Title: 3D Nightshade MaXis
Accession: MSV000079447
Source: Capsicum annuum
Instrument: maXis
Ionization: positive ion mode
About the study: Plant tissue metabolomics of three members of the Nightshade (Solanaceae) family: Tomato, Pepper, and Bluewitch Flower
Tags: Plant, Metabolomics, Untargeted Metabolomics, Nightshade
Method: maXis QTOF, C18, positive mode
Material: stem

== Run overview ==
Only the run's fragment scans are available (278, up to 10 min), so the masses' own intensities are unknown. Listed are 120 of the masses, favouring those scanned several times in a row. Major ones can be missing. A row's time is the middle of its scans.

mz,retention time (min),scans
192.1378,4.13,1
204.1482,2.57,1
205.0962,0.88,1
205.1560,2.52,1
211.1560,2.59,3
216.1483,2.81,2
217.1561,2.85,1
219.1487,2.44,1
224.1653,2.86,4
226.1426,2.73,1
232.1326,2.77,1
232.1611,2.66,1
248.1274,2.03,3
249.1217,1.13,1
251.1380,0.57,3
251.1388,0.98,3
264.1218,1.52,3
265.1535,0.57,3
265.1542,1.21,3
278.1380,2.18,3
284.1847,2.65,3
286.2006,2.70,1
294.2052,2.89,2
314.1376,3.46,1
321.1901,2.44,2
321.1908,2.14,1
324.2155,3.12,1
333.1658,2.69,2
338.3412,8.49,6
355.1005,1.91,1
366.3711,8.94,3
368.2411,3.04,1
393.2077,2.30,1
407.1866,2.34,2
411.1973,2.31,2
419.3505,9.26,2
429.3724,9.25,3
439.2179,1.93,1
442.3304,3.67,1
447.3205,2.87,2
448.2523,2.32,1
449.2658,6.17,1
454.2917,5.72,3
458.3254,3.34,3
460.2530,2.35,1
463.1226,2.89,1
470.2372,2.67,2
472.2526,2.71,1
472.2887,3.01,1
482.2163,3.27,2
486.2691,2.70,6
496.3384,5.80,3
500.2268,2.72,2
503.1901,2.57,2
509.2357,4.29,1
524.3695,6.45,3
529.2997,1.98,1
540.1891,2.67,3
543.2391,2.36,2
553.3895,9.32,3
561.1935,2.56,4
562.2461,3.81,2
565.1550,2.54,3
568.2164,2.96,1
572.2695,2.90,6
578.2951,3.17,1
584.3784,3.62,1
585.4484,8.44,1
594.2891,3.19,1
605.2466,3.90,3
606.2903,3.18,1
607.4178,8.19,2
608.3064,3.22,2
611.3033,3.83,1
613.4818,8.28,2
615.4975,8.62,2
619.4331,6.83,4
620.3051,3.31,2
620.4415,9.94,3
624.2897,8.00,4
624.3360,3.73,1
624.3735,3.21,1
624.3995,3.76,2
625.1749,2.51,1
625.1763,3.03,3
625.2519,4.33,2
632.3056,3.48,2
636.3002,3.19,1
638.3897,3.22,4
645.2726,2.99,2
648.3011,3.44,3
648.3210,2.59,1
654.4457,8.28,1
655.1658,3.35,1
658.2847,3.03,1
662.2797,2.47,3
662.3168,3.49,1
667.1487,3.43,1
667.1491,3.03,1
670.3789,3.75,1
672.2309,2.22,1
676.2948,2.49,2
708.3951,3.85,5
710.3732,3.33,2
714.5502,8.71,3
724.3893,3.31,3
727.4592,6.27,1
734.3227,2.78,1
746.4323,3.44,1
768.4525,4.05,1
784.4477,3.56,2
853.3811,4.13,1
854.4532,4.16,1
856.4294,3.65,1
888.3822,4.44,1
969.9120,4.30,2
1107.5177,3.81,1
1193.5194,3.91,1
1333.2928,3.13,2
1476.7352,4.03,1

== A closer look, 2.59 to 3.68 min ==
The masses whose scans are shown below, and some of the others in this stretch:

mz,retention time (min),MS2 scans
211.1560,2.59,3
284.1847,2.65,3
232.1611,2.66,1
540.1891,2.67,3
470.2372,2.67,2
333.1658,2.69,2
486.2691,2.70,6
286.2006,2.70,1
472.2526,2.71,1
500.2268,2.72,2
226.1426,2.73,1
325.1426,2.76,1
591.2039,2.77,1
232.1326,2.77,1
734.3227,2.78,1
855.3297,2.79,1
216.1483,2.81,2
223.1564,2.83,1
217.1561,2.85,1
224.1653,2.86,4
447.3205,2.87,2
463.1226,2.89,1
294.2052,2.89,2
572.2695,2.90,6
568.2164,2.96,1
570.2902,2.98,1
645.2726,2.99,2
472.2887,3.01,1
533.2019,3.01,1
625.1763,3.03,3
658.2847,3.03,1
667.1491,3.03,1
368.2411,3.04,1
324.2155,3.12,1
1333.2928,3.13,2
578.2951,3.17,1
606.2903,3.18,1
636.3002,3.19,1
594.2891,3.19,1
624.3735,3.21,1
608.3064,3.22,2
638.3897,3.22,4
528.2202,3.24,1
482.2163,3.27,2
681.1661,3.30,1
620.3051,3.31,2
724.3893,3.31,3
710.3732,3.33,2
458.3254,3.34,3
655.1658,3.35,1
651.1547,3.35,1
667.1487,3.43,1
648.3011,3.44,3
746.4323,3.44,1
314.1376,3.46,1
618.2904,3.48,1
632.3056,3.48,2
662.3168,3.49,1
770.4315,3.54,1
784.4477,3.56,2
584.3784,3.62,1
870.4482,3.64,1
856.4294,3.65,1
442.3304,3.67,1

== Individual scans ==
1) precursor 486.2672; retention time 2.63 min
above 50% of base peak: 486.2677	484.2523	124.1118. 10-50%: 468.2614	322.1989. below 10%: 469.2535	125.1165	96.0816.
Fragments with one fitting formula: 96.0816 C6H10N+. Candidate ion formulas, none certain: C24H40NO9+ 0.20. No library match.

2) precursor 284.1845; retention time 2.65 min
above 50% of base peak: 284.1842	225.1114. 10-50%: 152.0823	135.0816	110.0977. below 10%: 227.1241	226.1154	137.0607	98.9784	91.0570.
Mass differences fit C3H9N to 225.1114. No formula scored well. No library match.

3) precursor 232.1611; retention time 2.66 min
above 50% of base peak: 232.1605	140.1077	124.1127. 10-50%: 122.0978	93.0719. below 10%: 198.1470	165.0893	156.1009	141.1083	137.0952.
No formula scored well. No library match.

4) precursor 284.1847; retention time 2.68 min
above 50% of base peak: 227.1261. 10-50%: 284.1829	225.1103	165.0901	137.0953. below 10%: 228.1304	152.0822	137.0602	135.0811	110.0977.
Fragments with one fitting formula: 135.0811 C9H11O+. No formula scored well. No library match.

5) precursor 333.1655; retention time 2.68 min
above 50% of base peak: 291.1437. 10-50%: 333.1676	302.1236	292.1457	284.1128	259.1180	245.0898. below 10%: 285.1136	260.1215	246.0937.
Ion C15H21N6O3+, likely [M+H]+ of C15H20N6O3; structure open. (p = 0.71).
Peak assignments: 333.1676 C15H21N6O3+ precursor | 302.1236 C14H16N5O3+ | 291.1437 C14H19N4O3+ | 284.1128 C14H14N5O2+ | 259.1180 C13H15N4O2+ | 245.0898 C11H11N5O2+•

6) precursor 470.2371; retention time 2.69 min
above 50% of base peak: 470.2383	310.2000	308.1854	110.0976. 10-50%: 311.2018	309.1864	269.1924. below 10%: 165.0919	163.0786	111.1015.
Mass differences fit C6H10O5 to 308.1854. Fragments with one fitting formula: 165.0919 C10H13O2+. No formula scored well. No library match.

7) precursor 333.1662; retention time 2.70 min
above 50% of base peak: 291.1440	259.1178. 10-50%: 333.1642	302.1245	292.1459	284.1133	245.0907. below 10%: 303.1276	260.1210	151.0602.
Ion C15H21N6O3+, likely [M+H]+ of C15H20N6O3; structure open. (p = 0.71).
Peak assignments: 333.1642 C15H21N6O3+ precursor | 302.1245 C14H16N5O3+ | 291.1440 C14H19N4O3+ | 284.1133 C14H14N5O2+ | 259.1178 C13H15N4O2+

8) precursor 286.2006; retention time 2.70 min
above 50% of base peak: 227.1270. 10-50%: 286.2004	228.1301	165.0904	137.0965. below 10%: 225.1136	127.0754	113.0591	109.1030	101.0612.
Mass differences fit C3H9N to 227.1270. Fragments with one fitting formula: 137.0965 C9H13O+. Candidate ion formulas, none certain: C15H28NO4+ 0.24. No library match.

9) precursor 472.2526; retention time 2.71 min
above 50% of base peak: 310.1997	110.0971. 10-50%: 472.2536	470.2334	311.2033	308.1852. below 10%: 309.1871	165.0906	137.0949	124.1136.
Mass differences fit C6H10O5 to 310.1997. Fragments with one fitting formula: 110.0971 C7H12N+. No formula scored well. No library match.

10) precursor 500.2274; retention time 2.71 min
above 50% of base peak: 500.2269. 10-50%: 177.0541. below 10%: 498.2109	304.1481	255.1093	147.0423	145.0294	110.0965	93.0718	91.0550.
Fragments with one fitting formula: 110.0965 C7H12N+, 91.0550 C7H7+. No formula scored well. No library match.

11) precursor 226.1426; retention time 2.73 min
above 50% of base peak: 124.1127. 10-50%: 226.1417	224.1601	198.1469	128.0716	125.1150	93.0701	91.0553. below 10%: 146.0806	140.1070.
Best ion formula, uncertain: C12H20NO3+. (p = 0.76).
Peak assignments: 226.1417 C12H20NO3+ precursor | 146.0806 C6H12NO3+ | 140.1070 C8H14NO+ | 128.0716 C6H10NO2+ | 93.0701 C7H9+

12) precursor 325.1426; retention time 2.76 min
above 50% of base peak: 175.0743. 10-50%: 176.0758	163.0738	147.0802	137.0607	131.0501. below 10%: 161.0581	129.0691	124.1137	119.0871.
The ion is C20H21O4+. A better scan would help confirm this. (p = 0.96).
Peak assignments: 175.0743 C11H11O2+ | 147.0802 C10H11O+ | 137.0607 C8H9O2+ | 131.0501 C9H7O+ | 129.0691 C10H9+

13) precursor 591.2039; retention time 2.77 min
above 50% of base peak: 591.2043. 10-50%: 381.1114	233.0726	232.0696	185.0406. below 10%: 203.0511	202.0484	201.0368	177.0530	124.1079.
Ion C27H36NaO13+, likely [M+Na]+ of C27H36O13; structure open. (p = 0.91).
Peak assignments: 591.2043 C27H36NaO13+ precursor | 232.0696 C11H13NaO4+• | 202.0484 C8H10O6+• | 201.0368 C6H10NaO6+ | 177.0530 C8H10NaO3+
Candidates for C27H36O13 [M+Na]+, with the chance of each: Guaiacylglycerol beta-sinapyl ether 7-O-glucoside, COc1cc(C(OC2OC(CO)C(O)C(O)C2O)C(CO)Oc2c(OC)cc(C=CCO)cc2OC)ccc1O (0.11) | COc1cc(C(O)C(COC2OC(CO)C(O)C(O)C2O)Oc2c(OC)cc(C=CCO)cc2OC)ccc1O (0.07) | Citrusin B, COc1cc(C(O)C(CO)Oc2c(OC)cc(C=CCO)cc2OC)ccc1OC1OC(CO)C(O)C(O)C1O (0.06) | not listed (0.76)

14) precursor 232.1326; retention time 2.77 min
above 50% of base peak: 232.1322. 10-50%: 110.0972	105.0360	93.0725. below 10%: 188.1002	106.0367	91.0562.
Best ion formula, uncertain: C14H18NO2+. The call may need more than this one scan.

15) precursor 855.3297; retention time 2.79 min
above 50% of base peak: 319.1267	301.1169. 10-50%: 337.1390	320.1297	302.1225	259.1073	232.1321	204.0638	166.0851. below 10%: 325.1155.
Ion C41H51N4O16+, likely [M+H]+ of C41H50N4O16; structure open. (p = 0.75).
Peak assignments: 337.1390 C16H21N2O6+ | 325.1155 C13H17N4O6+ | 301.1169 C16H17N2O4+ | 259.1073 C14H15N2O3+ | 166.0851 C7H10N4O+•

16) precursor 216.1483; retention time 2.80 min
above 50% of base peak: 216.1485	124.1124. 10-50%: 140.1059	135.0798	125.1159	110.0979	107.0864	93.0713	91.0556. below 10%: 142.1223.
Fragments with one fitting formula: 107.0864 C8H11+. Candidate ion formulas, none certain: C13H18N3+ 0.08. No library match.

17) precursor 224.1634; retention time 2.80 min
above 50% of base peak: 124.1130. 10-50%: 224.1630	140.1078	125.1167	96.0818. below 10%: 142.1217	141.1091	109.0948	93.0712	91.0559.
Tentatively Tropigline, CC=C(C)C(=O)OC1CC2CCC(C1)N2C (C13H21NO2, [M+H]+). (p = 0.59). Likely class: Tropane alkaloids.
Peak assignments: 224.1630 C13H22NO2+ precursor | 140.1078 C8H14NO+ | 96.0818 C6H10N+
Candidates for C13H21NO2 [M+H]+, with the chance of each: Tropigline, CC=C(C)C(=O)OC1CC2CCC(C1)N2C (0.59) | CC=C(C)C(=O)OC12CCCC(CC1)N2C (0.05) | not listed (0.36)

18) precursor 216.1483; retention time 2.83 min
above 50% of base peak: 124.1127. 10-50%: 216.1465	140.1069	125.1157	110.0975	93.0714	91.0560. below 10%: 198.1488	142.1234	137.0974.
Fragments with one fitting formula: 142.1234 C8H16NO+. No formula scored well. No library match.

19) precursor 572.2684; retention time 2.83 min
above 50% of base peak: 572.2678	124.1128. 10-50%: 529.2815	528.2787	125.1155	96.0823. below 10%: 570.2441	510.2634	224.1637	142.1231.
Mass differences fit CO2 to 528.2787. Fragments with one fitting formula: 142.1231 C8H16NO+. No formula scored well. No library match.

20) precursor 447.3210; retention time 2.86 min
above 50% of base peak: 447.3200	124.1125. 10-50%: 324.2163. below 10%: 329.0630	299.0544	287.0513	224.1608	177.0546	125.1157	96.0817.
Appears at about the same time as scan 17, and together they fit one molecule, C13H21NO2, as [M+H]+ there and [2M+H]+ here. Tentatively Tropigline, CC=C(C)C(=O)OC1CC2CCC(C1)N2C (C13H21NO2, [2M+H]+). (p = 0.51). Likely class: Tropane alkaloids. This ion alone may not settle the call.
Peak assignments: 447.3200 C26H43N2O4+ precursor | 324.2163 C18H30NO4+ | 96.0817 C6H10N+

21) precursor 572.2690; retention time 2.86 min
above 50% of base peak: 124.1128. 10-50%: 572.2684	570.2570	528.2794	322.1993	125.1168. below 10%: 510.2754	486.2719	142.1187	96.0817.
Mass differences fit CO2 to 528.2794. Fragments with one fitting formula: 96.0817 C6H10N+. Candidate ion formulas, none certain: C27H42NO12+ 0.29. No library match.

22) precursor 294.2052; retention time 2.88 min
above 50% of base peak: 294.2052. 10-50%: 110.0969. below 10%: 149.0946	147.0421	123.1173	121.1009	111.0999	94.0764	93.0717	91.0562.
Fragments with one fitting formula: 123.1173 C9H15+, 121.1009 C9H13+, 110.0969 C7H12N+. No formula scored well. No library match.

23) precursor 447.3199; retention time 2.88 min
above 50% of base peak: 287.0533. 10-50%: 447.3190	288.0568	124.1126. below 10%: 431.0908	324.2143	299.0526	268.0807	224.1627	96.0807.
Comes out with scan 17, and together they fit one molecule, C13H21NO2, as [M+H]+ there and [2M+H]+ here. So this ion is probably C26H43N2O4+.

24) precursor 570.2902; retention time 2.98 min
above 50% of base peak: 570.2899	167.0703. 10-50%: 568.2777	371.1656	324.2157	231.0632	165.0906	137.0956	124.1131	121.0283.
No formula scored well. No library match.

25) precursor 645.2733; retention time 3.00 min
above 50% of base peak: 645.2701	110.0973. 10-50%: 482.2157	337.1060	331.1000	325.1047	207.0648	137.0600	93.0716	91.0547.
Fragments with one fitting formula: 110.0973 C7H12N+, 91.0547 C7H7+. No formula scored well. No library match.

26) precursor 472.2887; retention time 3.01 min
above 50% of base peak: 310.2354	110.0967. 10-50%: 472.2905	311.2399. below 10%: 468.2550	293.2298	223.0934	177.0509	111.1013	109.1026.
Mass differences fit C6H10O5 to 310.2354. Fragments with one fitting formula: 110.0967 C7H12N+. No formula scored well. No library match.

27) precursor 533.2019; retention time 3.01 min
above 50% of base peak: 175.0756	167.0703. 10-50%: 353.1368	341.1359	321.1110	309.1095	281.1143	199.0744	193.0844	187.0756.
Best ion formula, uncertain: C27H33O11+. A better scan would help confirm this. (p = 0.51).
Peak assignments: 353.1368 C21H21O5+ | 321.1110 C20H17O4+ | 199.0744 C13H11O2+ | 187.0756 C12H11O2+ | 175.0756 C11H11O2+ | 167.0703 C9H11O3+

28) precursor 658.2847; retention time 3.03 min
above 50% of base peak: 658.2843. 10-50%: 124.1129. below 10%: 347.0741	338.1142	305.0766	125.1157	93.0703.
Fragments with one fitting formula: 93.0703 C7H9+. No formula scored well. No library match.

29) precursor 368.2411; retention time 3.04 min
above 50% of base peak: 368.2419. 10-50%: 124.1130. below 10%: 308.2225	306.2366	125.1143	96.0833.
Candidate ion formulas, none certain: C20H34NO5+ 0.17. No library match.

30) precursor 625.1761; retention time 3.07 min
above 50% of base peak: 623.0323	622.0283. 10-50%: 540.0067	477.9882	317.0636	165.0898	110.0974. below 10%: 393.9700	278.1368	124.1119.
The ion is C28H33O16+. Much of the strong signal is not assigned to this ion.

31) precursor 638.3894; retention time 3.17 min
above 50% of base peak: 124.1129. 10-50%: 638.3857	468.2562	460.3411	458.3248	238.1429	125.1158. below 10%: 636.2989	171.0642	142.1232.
Mass differences fit C6H12O6 to 458.3248. Fragments with one fitting formula: 142.1232 C8H16NO+. No formula scored well. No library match.

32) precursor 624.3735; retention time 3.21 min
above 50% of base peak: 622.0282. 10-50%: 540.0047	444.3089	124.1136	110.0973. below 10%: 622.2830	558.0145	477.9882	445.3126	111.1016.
Mass differences fit C6H12O6 to 444.3089. Fragments with one fitting formula: 110.0973 C7H12N+. No formula scored well. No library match.

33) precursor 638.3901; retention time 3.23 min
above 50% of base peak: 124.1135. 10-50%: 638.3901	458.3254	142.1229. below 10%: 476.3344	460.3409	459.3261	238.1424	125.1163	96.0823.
Mass differences fit C6H12O6 to 458.3254. Fragments with one fitting formula: 142.1229 C8H16NO+. No formula scored well. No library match.

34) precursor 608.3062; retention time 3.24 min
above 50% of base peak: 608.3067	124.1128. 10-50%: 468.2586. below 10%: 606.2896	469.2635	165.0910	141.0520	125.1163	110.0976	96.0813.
Fragments with one fitting formula: 96.0813 C6H10N+. No formula scored well. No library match.

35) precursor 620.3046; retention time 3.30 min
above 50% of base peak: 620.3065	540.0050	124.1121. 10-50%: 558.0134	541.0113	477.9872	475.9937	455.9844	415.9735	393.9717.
No formula scored well. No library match.

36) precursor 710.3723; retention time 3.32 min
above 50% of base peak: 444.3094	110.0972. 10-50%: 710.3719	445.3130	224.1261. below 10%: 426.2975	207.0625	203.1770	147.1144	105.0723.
Fragments with one fitting formula: 110.0972 C7H12N+. No formula scored well. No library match.

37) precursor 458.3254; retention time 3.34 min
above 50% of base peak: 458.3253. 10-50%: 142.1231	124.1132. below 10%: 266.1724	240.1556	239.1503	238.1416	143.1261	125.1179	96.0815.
Fragments with one fitting formula: 142.1231 C8H16NO+, 96.0815 C6H10N+. No formula scored well. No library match.

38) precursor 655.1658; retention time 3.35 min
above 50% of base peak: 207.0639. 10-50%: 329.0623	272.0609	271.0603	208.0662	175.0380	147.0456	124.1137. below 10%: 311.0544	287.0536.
Best ion formula, uncertain: C32H31O15+. A better scan would help confirm this.

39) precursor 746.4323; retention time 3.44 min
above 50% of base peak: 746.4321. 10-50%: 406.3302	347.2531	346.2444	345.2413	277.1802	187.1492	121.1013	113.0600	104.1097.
Fragments with one fitting formula: 121.1013 C9H13+, 113.0600 C6H9O2+. No formula scored well. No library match.

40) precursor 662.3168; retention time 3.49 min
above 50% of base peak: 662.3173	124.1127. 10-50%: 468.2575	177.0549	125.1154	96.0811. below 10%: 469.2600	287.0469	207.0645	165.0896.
Fragments with one fitting formula: 96.0811 C6H10N+. No formula scored well. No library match.

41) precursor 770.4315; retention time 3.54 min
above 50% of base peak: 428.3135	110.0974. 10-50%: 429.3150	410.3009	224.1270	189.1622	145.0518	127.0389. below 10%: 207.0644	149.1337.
Fragments with one fitting formula: 110.0974 C7H12N+. No formula scored well. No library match.

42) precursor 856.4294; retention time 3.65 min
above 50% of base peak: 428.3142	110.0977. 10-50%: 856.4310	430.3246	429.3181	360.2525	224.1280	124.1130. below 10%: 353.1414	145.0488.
No formula scored well. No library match.

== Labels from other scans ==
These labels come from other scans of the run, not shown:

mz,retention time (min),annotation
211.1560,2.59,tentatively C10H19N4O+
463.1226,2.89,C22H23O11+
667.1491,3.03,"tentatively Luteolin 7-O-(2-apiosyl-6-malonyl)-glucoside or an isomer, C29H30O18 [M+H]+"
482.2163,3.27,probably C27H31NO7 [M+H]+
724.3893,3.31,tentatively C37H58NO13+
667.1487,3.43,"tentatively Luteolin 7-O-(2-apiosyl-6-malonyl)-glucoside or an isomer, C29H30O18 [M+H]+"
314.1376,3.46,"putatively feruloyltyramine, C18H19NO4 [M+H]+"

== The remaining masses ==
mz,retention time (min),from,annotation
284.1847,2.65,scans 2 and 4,unknown
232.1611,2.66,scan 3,unknown
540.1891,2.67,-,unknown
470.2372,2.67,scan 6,unknown
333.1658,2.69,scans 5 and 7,probably C15H20N6O3 [M+H]+
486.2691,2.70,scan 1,unknown
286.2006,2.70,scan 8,unknown
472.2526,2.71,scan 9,unknown
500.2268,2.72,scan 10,unknown
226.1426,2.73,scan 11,tentatively C12H20NO3+
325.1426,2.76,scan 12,probably C20H21O4+
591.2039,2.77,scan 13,probably C27H36O13 [M+Na]+
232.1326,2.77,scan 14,tentatively C14H18NO2+
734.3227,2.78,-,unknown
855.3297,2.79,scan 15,probably C41H50N4O16 [M+H]+
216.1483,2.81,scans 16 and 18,unknown
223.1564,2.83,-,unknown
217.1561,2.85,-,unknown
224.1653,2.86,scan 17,"tentatively Tropigline, C13H21NO2 [M+H]+"
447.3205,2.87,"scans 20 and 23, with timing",probably [2M+H]+ of the molecule that gives 224.1653 (tentatively Tropigline)
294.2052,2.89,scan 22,unknown
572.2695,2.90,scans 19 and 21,unknown
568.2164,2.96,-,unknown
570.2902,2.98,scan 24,unknown
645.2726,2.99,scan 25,unknown
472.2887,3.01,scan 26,unknown
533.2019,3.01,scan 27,tentatively C27H33O11+
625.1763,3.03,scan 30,probably C28H33O16+ (the spectrum may be mixed)
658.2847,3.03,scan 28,unknown
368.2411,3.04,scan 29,unknown
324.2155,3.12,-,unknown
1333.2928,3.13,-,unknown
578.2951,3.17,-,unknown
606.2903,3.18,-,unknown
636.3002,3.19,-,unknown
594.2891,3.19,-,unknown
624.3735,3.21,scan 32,unknown
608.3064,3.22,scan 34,unknown
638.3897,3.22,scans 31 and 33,unknown
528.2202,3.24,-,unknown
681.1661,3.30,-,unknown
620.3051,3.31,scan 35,unknown
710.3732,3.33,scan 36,unknown
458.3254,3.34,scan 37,unknown
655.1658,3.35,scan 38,tentatively C32H31O15+
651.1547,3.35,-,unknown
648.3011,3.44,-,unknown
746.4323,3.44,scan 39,unknown
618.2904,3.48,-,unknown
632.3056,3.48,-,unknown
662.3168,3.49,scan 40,unknown
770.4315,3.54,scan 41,unknown
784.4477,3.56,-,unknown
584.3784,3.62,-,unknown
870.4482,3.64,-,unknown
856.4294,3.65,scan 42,unknown
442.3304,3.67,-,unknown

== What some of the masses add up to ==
- At 2.86 min, 2 masses probably come from one molecule, tentatively Tropigline (C13H21NO2): 224.1653 [M+H]+ and 447.3205 [2M+H]+.